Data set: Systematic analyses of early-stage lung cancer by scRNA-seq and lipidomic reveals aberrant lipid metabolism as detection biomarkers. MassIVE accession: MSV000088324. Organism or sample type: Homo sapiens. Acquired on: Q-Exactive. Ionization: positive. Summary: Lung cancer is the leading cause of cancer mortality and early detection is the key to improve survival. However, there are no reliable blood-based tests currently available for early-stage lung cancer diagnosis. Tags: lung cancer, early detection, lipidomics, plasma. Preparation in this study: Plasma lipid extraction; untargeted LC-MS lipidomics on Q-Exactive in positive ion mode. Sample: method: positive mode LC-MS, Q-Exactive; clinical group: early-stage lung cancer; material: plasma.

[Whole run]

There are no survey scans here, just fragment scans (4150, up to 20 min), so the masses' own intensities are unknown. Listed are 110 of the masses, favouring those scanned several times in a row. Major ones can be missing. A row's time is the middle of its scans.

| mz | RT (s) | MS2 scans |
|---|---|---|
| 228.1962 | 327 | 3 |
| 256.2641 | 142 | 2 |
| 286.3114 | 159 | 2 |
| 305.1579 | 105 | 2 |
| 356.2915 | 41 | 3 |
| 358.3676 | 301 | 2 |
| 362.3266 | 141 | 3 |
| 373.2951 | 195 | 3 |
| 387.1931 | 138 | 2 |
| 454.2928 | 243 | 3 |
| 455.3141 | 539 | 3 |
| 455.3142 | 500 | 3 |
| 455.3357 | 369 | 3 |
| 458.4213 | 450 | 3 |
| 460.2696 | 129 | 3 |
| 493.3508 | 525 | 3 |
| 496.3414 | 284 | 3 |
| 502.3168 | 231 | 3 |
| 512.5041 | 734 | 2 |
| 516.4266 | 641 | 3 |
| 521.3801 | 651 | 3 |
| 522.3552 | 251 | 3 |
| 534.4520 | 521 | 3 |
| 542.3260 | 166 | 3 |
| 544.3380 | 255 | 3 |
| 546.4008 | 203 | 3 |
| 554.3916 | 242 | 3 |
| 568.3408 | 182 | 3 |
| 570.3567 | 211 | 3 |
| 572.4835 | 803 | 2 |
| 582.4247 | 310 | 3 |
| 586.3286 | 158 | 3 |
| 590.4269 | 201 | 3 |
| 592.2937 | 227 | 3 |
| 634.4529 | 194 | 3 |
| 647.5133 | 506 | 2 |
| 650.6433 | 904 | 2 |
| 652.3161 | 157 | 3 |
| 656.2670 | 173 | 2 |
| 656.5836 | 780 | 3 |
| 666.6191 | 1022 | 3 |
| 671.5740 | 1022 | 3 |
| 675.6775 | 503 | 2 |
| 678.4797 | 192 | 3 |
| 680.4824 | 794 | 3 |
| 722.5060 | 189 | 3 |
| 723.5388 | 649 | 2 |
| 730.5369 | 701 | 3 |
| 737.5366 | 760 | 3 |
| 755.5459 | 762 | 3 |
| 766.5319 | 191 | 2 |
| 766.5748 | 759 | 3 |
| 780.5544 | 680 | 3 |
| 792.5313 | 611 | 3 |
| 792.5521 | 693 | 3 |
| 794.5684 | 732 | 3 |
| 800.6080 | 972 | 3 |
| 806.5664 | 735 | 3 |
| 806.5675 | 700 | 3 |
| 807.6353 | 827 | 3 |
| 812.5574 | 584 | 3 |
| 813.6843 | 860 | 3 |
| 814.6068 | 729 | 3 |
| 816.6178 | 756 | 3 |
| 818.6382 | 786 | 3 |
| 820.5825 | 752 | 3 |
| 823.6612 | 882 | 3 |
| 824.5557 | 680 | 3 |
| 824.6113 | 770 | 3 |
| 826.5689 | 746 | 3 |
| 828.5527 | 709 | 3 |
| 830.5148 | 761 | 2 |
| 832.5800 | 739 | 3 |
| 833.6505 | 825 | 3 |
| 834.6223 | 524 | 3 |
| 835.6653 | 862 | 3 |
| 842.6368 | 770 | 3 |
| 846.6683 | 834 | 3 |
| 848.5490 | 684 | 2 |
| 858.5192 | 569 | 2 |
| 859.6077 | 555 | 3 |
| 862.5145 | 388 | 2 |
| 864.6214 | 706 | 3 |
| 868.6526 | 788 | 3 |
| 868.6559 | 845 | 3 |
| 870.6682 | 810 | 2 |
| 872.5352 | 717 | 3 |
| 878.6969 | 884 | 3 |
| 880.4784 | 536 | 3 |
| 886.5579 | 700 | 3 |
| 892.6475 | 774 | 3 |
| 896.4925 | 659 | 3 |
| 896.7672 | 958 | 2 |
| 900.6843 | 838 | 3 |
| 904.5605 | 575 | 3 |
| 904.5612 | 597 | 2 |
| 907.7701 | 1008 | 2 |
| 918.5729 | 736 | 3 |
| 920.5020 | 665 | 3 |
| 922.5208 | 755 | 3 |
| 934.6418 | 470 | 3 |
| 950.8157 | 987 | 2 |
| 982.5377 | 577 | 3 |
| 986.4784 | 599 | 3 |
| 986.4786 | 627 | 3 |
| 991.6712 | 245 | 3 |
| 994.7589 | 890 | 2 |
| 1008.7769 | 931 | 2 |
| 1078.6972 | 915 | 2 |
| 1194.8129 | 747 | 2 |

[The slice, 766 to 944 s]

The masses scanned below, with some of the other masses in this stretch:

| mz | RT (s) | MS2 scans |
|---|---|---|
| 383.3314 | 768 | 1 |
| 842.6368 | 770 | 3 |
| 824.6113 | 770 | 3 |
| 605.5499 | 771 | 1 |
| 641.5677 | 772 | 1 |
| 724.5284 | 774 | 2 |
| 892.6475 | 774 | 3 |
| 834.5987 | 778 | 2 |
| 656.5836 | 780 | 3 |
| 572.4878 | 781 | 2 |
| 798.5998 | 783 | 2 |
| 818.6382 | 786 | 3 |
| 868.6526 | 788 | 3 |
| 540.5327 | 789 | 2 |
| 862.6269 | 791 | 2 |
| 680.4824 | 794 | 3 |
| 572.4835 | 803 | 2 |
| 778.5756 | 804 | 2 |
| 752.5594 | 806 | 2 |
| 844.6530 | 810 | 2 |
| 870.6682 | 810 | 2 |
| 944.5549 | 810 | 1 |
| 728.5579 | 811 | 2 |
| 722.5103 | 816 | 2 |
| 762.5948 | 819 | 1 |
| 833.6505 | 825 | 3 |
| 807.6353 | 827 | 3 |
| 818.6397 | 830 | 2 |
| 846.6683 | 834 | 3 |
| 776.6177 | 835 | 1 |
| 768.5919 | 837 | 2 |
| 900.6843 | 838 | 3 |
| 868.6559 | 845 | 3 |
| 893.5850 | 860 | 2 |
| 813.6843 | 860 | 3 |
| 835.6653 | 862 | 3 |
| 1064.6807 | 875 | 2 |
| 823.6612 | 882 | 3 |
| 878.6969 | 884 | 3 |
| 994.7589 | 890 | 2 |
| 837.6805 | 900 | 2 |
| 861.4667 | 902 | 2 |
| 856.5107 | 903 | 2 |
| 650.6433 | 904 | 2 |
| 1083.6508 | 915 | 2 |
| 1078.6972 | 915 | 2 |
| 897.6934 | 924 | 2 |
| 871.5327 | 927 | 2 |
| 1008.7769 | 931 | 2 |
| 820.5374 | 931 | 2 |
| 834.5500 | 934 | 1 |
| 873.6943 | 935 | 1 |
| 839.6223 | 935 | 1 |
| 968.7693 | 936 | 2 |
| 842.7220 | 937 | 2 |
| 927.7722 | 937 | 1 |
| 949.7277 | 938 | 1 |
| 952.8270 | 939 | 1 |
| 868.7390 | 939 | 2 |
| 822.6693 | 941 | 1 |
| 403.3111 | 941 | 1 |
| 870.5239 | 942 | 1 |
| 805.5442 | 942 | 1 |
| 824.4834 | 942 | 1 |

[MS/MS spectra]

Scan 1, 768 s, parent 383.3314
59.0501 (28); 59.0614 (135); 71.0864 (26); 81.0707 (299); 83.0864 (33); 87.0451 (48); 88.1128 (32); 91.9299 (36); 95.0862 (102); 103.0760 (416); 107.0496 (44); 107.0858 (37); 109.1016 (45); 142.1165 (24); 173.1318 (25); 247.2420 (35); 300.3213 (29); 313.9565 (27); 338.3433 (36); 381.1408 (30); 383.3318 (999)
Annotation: Tentative composition C27H43O+. The call may need more than this one scan.

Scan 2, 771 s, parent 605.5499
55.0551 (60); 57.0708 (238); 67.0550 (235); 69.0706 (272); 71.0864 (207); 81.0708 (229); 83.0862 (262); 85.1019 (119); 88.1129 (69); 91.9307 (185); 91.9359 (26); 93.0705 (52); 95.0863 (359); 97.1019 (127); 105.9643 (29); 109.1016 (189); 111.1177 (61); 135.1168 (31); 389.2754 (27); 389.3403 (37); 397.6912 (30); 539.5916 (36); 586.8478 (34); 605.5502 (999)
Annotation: Tentative composition C39H73O4+. Confidence 0.83. Class: Glycerolipids.
Annotated peaks: 55.0551: C4H7+; 57.0708: C4H9+; 67.0550: C5H7+; 69.0706: C5H9+; 71.0864: C5H11+; 81.0708: C6H9+; 83.0862: C6H11+; 85.1019: C6H13+; 93.0705: C7H9+; 95.0863: C7H11+; 97.1019: C7H13+; 109.1016: C8H13+; 111.1177: C8H15+; 135.1168: C10H15+; 389.3403: C26H45O2+; 605.5502: C39H73O4+ precursor

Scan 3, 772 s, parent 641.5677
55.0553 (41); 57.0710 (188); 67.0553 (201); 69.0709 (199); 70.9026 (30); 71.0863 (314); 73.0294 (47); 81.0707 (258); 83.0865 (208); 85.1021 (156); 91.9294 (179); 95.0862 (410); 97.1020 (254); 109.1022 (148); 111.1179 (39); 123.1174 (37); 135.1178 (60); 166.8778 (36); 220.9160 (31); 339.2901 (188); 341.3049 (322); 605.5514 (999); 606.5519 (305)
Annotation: Tentative composition C39H77O6+.
Annotated peaks: 55.0553: C4H7+; 57.0710: C4H9+; 67.0553: C5H7+; 69.0709: C5H9+; 71.0863: C5H11+; 73.0294: C3H5O2+; 81.0707: C6H9+; 83.0865: C6H11+; 85.1021: C6H13+; 95.0862: C7H11+; 97.1020: C7H13+; 109.1022: C8H13+; 135.1178: C10H15+; 339.2901: C21H39O3+; 341.3049: C21H41O3+; 605.5514: C39H73O4+

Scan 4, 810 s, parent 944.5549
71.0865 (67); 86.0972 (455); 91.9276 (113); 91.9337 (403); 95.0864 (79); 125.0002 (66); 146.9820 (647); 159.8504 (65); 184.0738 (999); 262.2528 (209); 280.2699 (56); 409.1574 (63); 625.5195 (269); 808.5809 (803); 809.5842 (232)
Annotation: Low-mass fragments fit 95.0864 C7H11+, 86.0972 C5H12N+, 71.0865 C5H11+.

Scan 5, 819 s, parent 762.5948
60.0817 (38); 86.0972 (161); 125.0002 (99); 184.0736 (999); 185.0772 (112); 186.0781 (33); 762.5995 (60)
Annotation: [M+H]+ of PC 34:0, C42H84NO8P. Confidence 0.95.
Annotated peaks: 86.0972: C5H12N+; 125.0002: C2H6O4P+; 184.0736: C5H15NO4P+; 762.5995: C42H85NO8P+ precursor

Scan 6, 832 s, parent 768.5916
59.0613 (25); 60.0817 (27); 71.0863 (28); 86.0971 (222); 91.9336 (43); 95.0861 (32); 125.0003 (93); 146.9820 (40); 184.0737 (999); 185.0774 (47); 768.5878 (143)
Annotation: Ion formula C44H83NO7P+; adduct and structure open. Confidence 0.96.
Annotated peaks: 86.0971: C5H12N+; 125.0003: C2H6O4P+; 184.0737: C5H15NO4P+; 768.5878: C44H83NO7P+ precursor

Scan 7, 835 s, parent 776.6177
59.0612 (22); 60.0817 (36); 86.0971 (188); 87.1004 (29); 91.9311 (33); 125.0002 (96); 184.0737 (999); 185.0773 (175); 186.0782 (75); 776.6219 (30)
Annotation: Fragments are those of a phosphatidylcholine. Mass fits PC 35:0, C43H86NO8P, as [M+H]+.
Annotated peaks: 86.0971: C5H12N+; 125.0002: C2H6O4P+; 184.0737: C5H15NO4P+; 776.6219: C43H87NO8P+ precursor

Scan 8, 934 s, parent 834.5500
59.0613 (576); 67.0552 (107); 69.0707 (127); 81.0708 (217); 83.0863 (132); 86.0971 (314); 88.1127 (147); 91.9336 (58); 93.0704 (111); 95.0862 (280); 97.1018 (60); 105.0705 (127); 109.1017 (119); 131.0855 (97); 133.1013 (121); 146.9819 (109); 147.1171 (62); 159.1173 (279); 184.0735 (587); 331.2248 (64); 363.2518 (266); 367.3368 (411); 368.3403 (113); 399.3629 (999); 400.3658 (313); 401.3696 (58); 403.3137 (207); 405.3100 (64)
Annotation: Low-mass fragments fit 159.1173 C12H15+, 109.1017 C8H13+, 105.0705 C8H9+, 97.1018 C7H13+, 95.0862 C7H11+, 93.0704 C7H9+, 88.1127 C5H14N+, 86.0971 C5H12N+, 83.0863 C6H11+, 81.0708 C6H9+, 69.0707 C5H9+, 67.0552 C5H7+, 59.0613 C2H7N2+.

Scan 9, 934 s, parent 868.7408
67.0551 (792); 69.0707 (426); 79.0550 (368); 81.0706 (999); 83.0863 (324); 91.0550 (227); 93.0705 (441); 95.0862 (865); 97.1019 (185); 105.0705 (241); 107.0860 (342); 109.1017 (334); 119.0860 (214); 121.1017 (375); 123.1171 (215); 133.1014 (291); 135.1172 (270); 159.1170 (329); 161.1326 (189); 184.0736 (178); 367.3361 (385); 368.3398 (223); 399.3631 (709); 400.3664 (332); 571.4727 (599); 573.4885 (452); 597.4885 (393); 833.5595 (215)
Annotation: Level 3: TG 52:6 | C55H94O6 | [M+NH4]+. Sum composition; the individual chains are not resolved.
Annotated peaks: 67.0551: C5H7+; 69.0707: C5H9+; 79.0550: C6H7+; 81.0706: C6H9+; 83.0863: C6H11+; 91.0550: C7H7+; 93.0705: C7H9+; 95.0862: C7H11+; 97.1019: C7H13+; 105.0705: C8H9+; 107.0860: C8H11+; 109.1017: C8H13+; 119.0860: C9H11+; 121.1017: C9H13+; 123.1171: C9H15+; 133.1014: C10H13+; 135.1172: C10H15+; 159.1170: C12H15+; 161.1326: C12H17+; 367.3361: C27H43+; 399.3631: C28H47O+; 571.4727: C37H63O4+; 573.4885: C37H65O4+; 597.4885: C39H65O4+

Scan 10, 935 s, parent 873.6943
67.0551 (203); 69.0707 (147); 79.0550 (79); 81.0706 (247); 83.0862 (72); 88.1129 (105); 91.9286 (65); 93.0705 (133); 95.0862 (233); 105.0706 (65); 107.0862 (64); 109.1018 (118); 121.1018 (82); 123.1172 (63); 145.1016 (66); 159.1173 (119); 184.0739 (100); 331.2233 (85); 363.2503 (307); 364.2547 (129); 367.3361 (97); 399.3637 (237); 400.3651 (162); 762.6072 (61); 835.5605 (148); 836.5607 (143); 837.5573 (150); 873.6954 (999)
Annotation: Comes out with scan 9, and the two masses fit one molecule, C55H94O6, as [M+NH4]+ there and [M+Na]+ here. From this scan alone: Low-mass fragments fit 159.1173 C12H15+, 145.1016 C11H13+, 123.1172 C9H15+, 121.1018 C9H13+, 109.1018 C8H13+, 107.0862 C8H11+, 105.0706 C8H9+, 95.0862 C7H11+, 93.0705 C7H9+, 88.1129 C5H14N+, 83.0862 C6H11+, 81.0706 C6H9+, 79.0550 C6H7+, 69.0707 C5H9+, 67.0551 C5H7+.

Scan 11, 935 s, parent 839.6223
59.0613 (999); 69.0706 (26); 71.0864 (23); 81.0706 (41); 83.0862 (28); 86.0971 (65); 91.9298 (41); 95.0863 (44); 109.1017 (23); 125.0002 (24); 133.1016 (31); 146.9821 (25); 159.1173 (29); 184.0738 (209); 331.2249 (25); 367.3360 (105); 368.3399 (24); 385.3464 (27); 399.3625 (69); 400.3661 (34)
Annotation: Low-mass fragments fit 86.0971 C5H12N+, 59.0613 C2H7N2+.

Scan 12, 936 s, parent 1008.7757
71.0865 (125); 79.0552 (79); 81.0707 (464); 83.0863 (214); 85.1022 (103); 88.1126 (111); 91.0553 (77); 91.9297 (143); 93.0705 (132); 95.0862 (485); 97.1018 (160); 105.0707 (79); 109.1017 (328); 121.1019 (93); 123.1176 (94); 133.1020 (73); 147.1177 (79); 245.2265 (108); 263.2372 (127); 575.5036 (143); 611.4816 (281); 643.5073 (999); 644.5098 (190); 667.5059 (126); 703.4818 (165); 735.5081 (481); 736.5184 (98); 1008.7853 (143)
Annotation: Low-mass fragments fit 147.1177 C11H15+, 133.1020 C10H13+, 123.1176 C9H15+, 121.1019 C9H13+, 109.1017 C8H13+, 105.0707 C8H9+, 97.1018 C7H13+, 95.0862 C7H11+, 93.0705 C7H9+, 91.0553 C7H7+, 88.1126 C5H14N+, 85.1022 C6H13+, 83.0863 C6H11+, 81.0707 C6H9+, 79.0552 C6H7+, 71.0865 C5H11+.

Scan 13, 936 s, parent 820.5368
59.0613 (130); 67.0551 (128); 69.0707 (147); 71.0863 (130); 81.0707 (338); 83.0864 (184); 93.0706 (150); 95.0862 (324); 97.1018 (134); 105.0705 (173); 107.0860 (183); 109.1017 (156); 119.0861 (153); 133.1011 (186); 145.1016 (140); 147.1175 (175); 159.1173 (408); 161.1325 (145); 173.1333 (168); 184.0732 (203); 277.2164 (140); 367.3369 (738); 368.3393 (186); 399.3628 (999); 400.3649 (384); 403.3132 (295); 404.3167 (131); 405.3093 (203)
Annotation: Low-mass fragments fit 173.1333 C13H17+, 159.1173 C12H15+, 147.1175 C11H15+, 145.1016 C11H13+, 119.0861 C9H11+, 109.1017 C8H13+, 107.0860 C8H11+, 105.0705 C8H9+, 97.1018 C7H13+, 95.0862 C7H11+, 93.0706 C7H9+, 83.0864 C6H11+, 81.0707 C6H9+, 71.0863 C5H11+, 69.0707 C5H9+, 67.0551 C5H7+, 59.0613 C2H7N2+.

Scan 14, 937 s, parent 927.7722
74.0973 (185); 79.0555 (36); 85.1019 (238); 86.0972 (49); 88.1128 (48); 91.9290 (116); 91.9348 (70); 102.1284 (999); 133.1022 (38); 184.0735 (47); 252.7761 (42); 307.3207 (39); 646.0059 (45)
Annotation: Tentative composition C57H103N2O7+. This ion alone may not settle the call. Confidence 0.65.
Annotated peaks: 74.0973: C4H12N+; 85.1019: C6H13+; 86.0972: C5H12N+; 88.1128: C5H14N+; 102.1284: C6H16N+

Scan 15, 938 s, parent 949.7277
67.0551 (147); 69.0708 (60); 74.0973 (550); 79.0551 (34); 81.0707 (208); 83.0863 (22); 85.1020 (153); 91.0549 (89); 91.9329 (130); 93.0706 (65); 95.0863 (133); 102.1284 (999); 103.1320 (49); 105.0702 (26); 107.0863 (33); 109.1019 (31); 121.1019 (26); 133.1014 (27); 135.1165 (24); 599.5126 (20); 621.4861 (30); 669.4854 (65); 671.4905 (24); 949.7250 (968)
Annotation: Tentative composition C61H98NaO6+. A better scan would help confirm this. Some main peaks are unassigned, so the spectrum may be mixed.

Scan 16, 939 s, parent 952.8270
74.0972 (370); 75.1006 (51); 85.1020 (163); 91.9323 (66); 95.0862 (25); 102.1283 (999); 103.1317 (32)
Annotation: Tentative composition C61H110NO6+. Confidence 0.69.
Annotated peaks: 85.1020: C6H13+

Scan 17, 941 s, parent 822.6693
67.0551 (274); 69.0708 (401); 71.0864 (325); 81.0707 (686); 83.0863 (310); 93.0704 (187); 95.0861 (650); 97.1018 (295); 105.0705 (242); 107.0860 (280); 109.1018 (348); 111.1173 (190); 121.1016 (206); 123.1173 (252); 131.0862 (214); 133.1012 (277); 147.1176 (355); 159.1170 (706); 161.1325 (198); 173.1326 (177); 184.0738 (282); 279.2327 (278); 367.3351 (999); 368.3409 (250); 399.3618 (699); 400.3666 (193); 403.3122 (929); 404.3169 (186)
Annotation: Low-mass fragments fit 147.1176 C11H15+, 131.0862 C10H11+, 123.1173 C9H15+, 121.1016 C9H13+, 111.1173 C8H15+, 109.1018 C8H13+, 107.0860 C8H11+, 105.0705 C8H9+, 97.1018 C7H13+, 95.0861 C7H11+, 93.0704 C7H9+, 83.0863 C6H11+, 81.0707 C6H9+, 71.0864 C5H11+, 69.0708 C5H9+, 67.0551 C5H7+.

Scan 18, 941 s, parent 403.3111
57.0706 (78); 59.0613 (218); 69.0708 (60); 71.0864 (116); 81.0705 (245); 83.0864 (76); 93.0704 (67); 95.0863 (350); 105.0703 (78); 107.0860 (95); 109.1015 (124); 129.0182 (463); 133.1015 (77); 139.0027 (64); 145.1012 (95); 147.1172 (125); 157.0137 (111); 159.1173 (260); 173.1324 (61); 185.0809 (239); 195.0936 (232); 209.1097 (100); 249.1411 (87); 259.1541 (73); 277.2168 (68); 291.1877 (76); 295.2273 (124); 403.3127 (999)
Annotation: Low-mass fragments fit 159.1173 C12H15+, 147.1172 C11H15+, 133.1015 C10H13+, 109.1015 C8H13+, 107.0860 C8H11+, 105.0703 C8H9+, 95.0863 C7H11+, 93.0704 C7H9+, 83.0864 C6H11+, 81.0705 C6H9+, 71.0864 C5H11+, 69.0708 C5H9+, 59.0613 C2H7N2+, 57.0706 C4H9+.

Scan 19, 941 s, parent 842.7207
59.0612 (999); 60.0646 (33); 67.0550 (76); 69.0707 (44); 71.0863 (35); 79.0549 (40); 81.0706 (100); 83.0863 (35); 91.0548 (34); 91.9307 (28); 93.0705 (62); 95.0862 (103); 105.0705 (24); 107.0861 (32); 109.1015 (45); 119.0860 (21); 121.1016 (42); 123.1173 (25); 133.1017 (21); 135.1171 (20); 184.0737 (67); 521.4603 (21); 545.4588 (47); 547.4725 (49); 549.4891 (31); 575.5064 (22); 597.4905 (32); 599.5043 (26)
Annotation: Tentative composition C53H96NO6+. Some main peaks are unassigned, so the spectrum may be mixed.

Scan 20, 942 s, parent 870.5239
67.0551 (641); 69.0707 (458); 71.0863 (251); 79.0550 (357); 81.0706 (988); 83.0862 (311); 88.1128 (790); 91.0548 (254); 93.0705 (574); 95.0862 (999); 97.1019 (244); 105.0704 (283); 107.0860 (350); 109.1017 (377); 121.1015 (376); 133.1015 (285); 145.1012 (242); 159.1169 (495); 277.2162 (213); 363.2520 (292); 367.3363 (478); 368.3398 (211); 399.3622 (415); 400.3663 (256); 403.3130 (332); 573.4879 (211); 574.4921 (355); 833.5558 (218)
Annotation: Low-mass fragments fit 133.1015 C10H13+, 121.1015 C9H13+, 109.1017 C8H13+, 107.0860 C8H11+, 105.0704 C8H9+, 97.1019 C7H13+, 95.0862 C7H11+, 93.0705 C7H9+, 91.0548 C7H7+, 88.1128 C5H14N+, 83.0862 C6H11+, 81.0706 C6H9+, 79.0550 C6H7+, 71.0863 C5H11+, 69.0707 C5H9+, 67.0551 C5H7+.

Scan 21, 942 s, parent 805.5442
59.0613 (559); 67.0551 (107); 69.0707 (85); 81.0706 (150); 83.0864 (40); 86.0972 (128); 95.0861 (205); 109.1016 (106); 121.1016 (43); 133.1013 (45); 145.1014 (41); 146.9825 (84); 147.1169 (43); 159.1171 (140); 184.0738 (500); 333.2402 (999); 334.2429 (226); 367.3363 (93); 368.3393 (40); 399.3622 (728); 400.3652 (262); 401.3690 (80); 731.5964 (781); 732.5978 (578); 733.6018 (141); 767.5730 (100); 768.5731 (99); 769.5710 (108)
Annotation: Mass differences fit HCl to 769.5710. Low-mass fragments fit 109.1016 C8H13+, 95.0861 C7H11+, 86.0972 C5H12N+, 81.0706 C6H9+, 69.0707 C5H9+, 67.0551 C5H7+, 59.0613 C2H7N2+.

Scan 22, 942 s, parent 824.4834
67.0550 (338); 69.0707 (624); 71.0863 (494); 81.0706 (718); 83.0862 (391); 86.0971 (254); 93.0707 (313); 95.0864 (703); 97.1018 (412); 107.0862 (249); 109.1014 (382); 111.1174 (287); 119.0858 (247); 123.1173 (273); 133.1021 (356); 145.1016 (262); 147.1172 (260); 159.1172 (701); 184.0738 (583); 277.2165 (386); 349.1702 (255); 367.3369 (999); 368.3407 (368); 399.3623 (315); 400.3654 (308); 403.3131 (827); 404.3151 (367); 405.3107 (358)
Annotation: Low-mass fragments fit 159.1172 C12H15+, 147.1172 C11H15+, 145.1016 C11H13+, 133.1021 C10H13+, 123.1173 C9H15+, 119.0858 C9H11+, 111.1174 C8H15+, 109.1014 C8H13+, 107.0862 C8H11+, 97.1018 C7H13+, 95.0864 C7H11+, 93.0707 C7H9+, 86.0971 C5H12N+, 83.0862 C6H11+, 81.0706 C6H9+, 71.0863 C5H11+, 69.0707 C5H9+, 67.0550 C5H7+.

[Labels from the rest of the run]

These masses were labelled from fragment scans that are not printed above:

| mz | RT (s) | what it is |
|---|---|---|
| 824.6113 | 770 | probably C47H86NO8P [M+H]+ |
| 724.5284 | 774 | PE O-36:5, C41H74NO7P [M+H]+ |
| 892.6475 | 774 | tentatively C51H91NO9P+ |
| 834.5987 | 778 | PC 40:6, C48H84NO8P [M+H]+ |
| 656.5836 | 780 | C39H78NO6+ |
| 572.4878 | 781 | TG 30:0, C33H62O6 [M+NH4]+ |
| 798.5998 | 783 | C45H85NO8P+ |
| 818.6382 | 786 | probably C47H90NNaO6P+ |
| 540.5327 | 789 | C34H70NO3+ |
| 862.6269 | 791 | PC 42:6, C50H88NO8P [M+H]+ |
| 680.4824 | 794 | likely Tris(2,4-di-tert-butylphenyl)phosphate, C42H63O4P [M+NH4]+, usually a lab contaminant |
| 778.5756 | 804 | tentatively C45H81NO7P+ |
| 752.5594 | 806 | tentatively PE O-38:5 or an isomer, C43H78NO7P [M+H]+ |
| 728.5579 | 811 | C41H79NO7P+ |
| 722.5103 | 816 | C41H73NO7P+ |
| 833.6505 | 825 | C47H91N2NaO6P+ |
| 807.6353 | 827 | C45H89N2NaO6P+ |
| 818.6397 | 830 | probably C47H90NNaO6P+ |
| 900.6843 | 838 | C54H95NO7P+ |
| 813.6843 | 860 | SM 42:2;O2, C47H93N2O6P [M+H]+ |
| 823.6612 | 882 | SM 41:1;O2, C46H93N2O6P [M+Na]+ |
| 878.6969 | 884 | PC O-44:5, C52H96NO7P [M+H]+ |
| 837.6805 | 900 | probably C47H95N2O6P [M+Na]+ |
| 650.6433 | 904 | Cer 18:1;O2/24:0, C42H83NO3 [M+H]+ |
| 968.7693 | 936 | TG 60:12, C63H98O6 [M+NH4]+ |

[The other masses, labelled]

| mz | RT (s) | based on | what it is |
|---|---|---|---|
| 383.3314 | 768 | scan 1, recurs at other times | tentatively C27H43O+ (perhaps background, or a peak's tail) |
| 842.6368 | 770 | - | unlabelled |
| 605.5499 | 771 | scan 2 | tentatively C39H73O4+ |
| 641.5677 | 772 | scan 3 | tentatively C39H77O6+ |
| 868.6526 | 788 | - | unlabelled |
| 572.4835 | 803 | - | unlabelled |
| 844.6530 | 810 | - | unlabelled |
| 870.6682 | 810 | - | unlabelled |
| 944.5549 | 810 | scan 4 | unlabelled |
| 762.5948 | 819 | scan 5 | PC 34:0, C42H84NO8P [M+H]+ |
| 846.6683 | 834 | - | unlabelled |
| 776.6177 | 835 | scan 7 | PC 35:0, C43H86NO8P [M+H]+ |
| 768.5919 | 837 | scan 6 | C44H83NO7P+ |
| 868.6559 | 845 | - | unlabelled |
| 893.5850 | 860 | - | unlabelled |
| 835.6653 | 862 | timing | probably [M+Na]+ of the molecule that gives 813.6843 (SM 42:2;O2) |
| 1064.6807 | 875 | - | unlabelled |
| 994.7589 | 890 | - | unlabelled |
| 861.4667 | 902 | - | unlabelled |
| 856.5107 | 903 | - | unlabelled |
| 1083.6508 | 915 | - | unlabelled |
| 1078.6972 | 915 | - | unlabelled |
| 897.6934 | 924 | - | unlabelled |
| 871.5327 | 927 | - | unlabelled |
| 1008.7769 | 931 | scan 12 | unlabelled |
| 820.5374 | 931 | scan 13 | unlabelled |
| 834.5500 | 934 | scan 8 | unlabelled |
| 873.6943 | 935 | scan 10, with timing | probably [M+Na]+ of the molecule that gives 868.7390 (TG 52:6) |
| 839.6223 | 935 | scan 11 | unlabelled |
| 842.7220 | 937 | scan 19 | tentatively C53H96NO6+ (the spectrum may be mixed) |
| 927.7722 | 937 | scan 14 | tentatively C57H103N2O7+ |
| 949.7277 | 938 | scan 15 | tentatively C61H98NaO6+ (the spectrum may be mixed) |
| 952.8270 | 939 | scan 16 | tentatively C61H110NO6+ |
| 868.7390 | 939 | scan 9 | TG 52:6, C55H94O6 [M+NH4]+ |
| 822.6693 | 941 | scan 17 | unlabelled |
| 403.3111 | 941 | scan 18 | unlabelled |
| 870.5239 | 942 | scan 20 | unlabelled |
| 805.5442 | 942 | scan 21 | unlabelled |
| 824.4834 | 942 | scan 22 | unlabelled |

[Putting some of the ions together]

- At 860 s, 2 masses probably come from one molecule, SM 42:2;O2 (C47H93N2O6P): 813.6843 [M+H]+ and 835.6653 [M+Na]+.
- At 939 s, 2 masses probably come from one molecule, TG 52:6 (C55H94O6): 868.7390 [M+NH4]+ and 873.6943 [M+Na]+.